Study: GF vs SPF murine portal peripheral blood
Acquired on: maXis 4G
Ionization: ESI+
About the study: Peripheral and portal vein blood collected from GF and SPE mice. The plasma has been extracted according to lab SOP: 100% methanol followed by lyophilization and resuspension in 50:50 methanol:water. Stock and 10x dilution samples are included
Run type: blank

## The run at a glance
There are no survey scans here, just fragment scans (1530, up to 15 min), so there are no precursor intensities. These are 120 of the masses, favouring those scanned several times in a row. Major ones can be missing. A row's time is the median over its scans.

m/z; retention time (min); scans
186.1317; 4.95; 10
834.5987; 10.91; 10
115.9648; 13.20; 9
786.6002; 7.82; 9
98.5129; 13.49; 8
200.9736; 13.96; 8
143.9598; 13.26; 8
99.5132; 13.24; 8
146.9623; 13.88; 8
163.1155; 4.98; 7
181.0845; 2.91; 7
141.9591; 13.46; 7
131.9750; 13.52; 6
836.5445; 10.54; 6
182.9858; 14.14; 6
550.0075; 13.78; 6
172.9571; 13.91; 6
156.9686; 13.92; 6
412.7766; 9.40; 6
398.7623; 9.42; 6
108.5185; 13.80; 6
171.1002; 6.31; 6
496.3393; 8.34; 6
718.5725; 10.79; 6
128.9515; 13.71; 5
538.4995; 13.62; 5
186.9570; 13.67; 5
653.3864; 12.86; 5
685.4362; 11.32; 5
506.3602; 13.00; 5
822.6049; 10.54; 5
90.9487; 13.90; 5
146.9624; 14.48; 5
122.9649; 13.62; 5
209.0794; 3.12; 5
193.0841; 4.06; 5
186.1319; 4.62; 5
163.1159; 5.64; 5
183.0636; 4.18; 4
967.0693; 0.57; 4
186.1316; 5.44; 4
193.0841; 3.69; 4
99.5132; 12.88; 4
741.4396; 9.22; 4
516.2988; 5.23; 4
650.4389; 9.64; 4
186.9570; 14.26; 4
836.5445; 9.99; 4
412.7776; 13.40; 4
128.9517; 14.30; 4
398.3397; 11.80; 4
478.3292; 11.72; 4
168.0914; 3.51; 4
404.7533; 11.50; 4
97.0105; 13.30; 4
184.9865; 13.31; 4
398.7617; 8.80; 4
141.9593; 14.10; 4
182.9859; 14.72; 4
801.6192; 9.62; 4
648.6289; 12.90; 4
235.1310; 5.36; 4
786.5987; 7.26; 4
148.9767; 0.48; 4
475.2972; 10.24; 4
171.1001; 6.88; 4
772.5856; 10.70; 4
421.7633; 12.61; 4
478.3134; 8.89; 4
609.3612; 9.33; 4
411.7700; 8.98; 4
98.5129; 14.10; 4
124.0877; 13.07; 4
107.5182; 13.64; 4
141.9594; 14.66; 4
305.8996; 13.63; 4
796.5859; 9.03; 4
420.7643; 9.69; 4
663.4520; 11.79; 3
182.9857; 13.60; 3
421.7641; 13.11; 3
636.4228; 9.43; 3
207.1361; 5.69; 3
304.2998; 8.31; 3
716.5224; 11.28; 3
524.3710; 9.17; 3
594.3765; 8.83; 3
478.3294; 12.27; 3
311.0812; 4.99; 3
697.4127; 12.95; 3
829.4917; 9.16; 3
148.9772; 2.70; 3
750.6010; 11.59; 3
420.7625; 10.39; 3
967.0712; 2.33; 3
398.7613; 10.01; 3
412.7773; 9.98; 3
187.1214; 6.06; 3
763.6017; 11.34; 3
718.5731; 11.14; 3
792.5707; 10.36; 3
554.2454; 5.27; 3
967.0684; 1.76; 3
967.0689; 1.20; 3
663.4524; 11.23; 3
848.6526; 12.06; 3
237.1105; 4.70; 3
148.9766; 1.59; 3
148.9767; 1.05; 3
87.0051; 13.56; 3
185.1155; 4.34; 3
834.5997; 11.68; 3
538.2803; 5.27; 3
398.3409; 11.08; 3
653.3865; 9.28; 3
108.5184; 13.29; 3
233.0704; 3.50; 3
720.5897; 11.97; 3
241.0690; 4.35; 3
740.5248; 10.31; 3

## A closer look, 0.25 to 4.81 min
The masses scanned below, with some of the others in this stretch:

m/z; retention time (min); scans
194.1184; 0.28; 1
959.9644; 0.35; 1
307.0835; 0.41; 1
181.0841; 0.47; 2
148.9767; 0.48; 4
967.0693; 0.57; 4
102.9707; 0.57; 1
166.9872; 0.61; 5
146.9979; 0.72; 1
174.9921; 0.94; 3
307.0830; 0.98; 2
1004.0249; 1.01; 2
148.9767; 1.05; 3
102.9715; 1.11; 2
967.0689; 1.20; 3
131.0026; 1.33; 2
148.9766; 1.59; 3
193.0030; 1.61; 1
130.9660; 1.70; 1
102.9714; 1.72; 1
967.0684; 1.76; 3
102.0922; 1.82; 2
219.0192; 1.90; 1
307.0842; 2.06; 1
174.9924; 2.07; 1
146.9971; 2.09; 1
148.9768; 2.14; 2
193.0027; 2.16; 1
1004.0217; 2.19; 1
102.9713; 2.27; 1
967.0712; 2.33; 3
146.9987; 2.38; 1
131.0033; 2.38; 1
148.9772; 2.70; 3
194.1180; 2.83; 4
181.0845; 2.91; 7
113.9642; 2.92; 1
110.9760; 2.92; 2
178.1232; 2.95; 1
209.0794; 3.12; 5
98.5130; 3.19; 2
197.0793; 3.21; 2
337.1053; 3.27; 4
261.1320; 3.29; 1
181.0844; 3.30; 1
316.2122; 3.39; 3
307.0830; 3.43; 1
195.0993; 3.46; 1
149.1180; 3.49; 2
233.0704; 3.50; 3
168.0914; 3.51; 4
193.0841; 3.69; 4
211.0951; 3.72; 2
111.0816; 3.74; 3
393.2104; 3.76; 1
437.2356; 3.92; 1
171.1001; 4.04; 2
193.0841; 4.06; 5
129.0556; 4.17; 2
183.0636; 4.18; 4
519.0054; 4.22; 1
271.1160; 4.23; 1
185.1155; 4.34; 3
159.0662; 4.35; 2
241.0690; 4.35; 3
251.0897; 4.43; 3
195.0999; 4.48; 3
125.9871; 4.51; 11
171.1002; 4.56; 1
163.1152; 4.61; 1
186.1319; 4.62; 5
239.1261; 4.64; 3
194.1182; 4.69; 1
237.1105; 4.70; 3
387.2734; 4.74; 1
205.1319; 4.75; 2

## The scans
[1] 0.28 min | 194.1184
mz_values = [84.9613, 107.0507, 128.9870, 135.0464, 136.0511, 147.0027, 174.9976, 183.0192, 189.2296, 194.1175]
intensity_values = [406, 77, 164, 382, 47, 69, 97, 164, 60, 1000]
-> The ion is C11H16NO2+. A better scan would help confirm this.

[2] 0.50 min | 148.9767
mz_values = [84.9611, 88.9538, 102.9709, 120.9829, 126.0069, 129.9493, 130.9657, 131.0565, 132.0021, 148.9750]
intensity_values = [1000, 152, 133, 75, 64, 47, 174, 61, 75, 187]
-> Reads as iron adduct ion (FeC2H7NO3+).

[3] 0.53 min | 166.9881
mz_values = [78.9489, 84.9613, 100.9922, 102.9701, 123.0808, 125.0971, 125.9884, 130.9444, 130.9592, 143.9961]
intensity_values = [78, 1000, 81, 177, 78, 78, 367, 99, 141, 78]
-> Reads as inorganic or metal-containing ion.

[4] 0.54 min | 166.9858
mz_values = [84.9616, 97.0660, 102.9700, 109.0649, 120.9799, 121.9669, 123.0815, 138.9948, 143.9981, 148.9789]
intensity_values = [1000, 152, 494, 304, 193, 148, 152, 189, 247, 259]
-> Reads as inorganic or metal-containing ion.

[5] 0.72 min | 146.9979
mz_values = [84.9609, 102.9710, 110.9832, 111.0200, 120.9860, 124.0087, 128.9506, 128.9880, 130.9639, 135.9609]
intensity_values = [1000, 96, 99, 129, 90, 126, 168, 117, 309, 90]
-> Reads as inorganic or metal-containing ion.

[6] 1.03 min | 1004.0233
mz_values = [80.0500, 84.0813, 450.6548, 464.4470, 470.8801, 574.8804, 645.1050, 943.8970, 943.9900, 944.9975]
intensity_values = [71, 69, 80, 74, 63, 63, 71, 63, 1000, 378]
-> Unknown.

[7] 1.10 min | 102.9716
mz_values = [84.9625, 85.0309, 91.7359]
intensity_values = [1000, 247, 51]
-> Reads as inorganic or metal-containing ion. A better scan would help confirm this.

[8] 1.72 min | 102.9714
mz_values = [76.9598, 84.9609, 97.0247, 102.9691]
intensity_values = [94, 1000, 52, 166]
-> Reads as inorganic or metal-containing ion. A better scan would help confirm this.

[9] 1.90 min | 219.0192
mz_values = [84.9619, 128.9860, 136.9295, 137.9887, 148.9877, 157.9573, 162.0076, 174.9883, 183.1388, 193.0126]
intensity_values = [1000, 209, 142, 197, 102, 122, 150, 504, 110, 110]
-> Reads as inorganic or metal-containing ion.

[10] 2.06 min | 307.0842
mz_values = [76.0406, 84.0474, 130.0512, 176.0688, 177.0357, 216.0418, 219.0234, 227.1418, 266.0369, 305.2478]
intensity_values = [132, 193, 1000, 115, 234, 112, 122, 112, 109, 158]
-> Not annotated.

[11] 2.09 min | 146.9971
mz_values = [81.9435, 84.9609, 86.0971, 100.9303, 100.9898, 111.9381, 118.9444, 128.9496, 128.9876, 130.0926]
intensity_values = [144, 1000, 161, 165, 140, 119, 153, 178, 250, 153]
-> Reads as inorganic or metal-containing ion.

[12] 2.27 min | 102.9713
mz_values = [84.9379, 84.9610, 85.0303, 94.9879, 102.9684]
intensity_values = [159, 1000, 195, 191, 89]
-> Reads as inorganic or metal-containing ion.

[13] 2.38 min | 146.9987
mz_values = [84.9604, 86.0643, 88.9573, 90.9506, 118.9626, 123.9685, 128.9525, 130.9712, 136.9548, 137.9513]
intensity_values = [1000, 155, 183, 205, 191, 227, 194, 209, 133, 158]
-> Reads as inorganic or metal-containing ion.

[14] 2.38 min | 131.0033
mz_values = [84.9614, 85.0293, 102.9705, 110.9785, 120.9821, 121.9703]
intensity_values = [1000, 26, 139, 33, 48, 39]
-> Reads as inorganic or metal-containing ion.

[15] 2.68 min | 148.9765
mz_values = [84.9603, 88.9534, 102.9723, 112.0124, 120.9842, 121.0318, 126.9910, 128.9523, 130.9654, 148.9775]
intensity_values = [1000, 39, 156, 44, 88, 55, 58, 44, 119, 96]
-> Reads as iron adduct ion (FeC2H7NO3+).

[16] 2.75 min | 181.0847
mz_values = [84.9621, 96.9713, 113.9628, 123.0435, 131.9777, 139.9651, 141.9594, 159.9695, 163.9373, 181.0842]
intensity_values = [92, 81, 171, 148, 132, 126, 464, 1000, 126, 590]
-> Reads as inorganic or metal-containing ion.

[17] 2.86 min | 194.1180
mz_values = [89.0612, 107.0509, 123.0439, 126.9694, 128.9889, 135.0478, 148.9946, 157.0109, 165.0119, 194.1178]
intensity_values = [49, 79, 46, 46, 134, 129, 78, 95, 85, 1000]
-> Ion formula probably C11H16NO2+.

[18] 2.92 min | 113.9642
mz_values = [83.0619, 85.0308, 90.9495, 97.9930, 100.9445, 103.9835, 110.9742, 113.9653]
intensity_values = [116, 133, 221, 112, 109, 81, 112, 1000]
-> Reads as iron adduct ion (FeC2H4NO+). A better scan would help confirm this.

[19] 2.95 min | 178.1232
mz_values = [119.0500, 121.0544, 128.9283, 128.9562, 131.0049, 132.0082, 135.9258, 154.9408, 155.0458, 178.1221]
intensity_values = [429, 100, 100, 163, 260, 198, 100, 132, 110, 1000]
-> Losses from the precursor: C3H9N to 119.0500.

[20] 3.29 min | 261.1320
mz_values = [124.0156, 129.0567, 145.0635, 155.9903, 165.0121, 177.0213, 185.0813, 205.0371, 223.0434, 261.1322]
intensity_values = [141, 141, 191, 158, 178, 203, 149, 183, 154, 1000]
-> Ion formula probably C10H22NaO6+. Another ion of the same compound would help confirm this. Some main peaks are unassigned, so the spectrum may be mixed.

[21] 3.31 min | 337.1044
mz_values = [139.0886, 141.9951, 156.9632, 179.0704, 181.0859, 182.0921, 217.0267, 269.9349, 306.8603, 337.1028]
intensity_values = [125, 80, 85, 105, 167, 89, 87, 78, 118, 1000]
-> Unknown.

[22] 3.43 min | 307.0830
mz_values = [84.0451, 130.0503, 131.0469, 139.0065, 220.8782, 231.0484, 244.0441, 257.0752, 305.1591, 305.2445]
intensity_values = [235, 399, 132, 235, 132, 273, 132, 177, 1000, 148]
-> No annotation.

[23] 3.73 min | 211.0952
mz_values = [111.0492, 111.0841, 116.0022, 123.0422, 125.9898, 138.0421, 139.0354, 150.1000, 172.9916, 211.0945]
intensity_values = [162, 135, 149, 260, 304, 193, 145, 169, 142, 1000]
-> Ion formula probably C9H16NaO4+. A better scan would help confirm this. Some main peaks are unassigned, so the spectrum may be mixed.

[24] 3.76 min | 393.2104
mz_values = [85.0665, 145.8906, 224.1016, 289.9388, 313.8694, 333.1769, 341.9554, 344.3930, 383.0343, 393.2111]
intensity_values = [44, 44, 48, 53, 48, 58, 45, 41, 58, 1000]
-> Ion formula probably C16H34NaO9+. Another ion of the same compound would help confirm this.

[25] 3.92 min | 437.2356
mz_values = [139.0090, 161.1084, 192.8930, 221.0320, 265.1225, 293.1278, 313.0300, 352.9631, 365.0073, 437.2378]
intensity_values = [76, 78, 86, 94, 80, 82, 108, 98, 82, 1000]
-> Ion formula probably C18H38NaO10+. Another ion of the same compound would help confirm this.

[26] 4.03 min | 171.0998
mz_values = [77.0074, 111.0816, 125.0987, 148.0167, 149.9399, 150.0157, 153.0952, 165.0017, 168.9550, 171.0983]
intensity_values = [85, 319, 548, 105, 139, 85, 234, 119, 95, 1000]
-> Not annotated.

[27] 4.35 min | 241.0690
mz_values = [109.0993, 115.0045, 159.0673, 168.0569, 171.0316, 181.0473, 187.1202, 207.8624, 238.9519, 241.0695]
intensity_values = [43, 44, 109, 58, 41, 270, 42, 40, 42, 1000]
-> Tentatively triacetin, CC(=O)OCC(COC(C)=O)OC(C)=O (C9H14O6, [M+Na]+).

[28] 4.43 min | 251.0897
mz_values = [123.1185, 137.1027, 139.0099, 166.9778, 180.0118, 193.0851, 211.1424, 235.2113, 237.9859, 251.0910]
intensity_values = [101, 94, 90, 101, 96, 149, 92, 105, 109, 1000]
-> No confident match or formula.

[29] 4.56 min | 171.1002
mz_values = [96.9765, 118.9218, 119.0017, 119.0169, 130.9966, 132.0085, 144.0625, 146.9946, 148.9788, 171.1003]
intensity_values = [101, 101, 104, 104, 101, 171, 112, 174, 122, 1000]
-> Not annotated.

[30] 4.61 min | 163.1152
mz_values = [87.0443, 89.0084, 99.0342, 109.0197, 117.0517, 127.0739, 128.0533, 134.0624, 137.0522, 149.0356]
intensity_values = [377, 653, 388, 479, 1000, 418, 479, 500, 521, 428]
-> Unknown.

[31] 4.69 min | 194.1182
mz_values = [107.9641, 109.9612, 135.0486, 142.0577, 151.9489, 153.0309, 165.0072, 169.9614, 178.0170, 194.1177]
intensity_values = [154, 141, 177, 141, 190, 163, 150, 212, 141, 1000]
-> Ion formula probably C11H16NO2+. Some main peaks are unassigned, so the spectrum may be mixed.

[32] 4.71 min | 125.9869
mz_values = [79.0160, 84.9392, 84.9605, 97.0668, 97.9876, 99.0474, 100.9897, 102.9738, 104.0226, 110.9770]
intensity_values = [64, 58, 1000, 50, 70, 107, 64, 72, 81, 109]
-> Reads as inorganic or metal-containing ion.

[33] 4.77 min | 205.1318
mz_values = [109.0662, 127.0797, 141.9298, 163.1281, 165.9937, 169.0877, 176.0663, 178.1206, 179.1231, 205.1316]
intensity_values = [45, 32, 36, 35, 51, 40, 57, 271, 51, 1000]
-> C10H18N2NaO+; most likely C10H18N2O as [M+Na]+. No structure assigned. Another ion of the same compound would help confirm this.
Assigned peaks: 205.1316: C10H18N2NaO+ (precursor); 178.1206: C9H17NNaO+ loss of HCN; 109.0662: C7H9O+ loss of C3H9N2Na

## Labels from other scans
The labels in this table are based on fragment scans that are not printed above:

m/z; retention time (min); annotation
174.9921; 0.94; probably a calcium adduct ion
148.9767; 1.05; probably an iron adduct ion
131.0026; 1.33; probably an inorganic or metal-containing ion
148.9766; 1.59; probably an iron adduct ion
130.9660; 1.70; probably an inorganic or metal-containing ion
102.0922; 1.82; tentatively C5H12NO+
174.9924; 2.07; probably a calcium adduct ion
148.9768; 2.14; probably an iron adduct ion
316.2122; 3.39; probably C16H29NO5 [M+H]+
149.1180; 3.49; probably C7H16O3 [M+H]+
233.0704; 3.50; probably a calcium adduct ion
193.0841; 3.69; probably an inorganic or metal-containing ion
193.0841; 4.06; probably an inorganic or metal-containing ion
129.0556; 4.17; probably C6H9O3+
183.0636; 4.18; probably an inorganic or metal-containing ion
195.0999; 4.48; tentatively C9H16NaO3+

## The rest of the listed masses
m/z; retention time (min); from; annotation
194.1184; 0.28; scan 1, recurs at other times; probably C11H16NO2+ (perhaps background, or a peak's tail)
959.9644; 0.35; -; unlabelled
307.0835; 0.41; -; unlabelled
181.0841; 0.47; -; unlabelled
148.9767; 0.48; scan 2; probably an iron adduct ion
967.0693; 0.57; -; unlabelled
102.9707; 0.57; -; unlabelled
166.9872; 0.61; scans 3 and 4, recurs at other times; probably an inorganic or metal-containing ion (perhaps background, or a peak's tail)
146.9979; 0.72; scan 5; probably an inorganic or metal-containing ion
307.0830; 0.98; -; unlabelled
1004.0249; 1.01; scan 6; unlabelled
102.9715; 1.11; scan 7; probably an inorganic or metal-containing ion
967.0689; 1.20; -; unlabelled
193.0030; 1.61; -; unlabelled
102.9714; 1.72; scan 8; probably an inorganic or metal-containing ion
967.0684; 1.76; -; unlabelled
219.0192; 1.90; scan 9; probably an inorganic or metal-containing ion
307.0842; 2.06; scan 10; unlabelled
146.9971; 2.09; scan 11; probably an inorganic or metal-containing ion
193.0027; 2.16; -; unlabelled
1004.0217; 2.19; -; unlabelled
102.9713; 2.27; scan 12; probably an inorganic or metal-containing ion
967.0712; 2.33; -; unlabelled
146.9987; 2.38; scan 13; probably an inorganic or metal-containing ion
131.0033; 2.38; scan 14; probably an inorganic or metal-containing ion
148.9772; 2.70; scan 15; probably an iron adduct ion
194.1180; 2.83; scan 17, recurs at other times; tentatively C11H16NO2+ (perhaps background, or a peak's tail)
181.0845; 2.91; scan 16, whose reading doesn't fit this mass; unlabelled
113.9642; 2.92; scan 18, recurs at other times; probably an iron adduct ion (perhaps background, or a peak's tail)
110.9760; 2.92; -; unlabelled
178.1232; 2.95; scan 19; unlabelled
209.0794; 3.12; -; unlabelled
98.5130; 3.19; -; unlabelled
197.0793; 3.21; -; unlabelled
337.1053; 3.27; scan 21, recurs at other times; unlabelled (perhaps background, or a peak's tail)
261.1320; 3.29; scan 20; tentatively C10H22NaO6+ (the spectrum may be mixed)
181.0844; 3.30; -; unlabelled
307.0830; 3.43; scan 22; unlabelled
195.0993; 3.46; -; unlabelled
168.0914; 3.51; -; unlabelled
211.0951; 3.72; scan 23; tentatively C9H16NaO4+ (the spectrum may be mixed)
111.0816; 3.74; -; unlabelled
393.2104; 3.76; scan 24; tentatively C16H34NaO9+
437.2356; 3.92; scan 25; tentatively C18H38NaO10+
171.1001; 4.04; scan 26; unlabelled
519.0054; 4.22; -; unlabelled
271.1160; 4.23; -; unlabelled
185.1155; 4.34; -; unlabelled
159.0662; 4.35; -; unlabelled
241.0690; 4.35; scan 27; tentatively triacetin, C9H14O6 [M+Na]+
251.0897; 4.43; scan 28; unlabelled
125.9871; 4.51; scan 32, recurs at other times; probably an inorganic or metal-containing ion (perhaps background, or a peak's tail)
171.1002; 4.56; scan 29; unlabelled
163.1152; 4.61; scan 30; unlabelled
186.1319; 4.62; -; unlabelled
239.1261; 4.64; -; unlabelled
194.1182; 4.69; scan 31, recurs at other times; tentatively C11H16NO2+ (the spectrum may be mixed) (perhaps background, or a peak's tail)
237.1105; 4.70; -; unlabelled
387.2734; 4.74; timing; probably [2M+Na]+ of the molecule that gives 205.1319 (C10H18N2O)
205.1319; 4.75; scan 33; probably C10H18N2O [M+Na]+

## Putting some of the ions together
- At 4.75 min, 2 masses probably come from one molecule, C10H18N2O: 205.1319 [M+Na]+ and 387.2734 [2M+Na]+.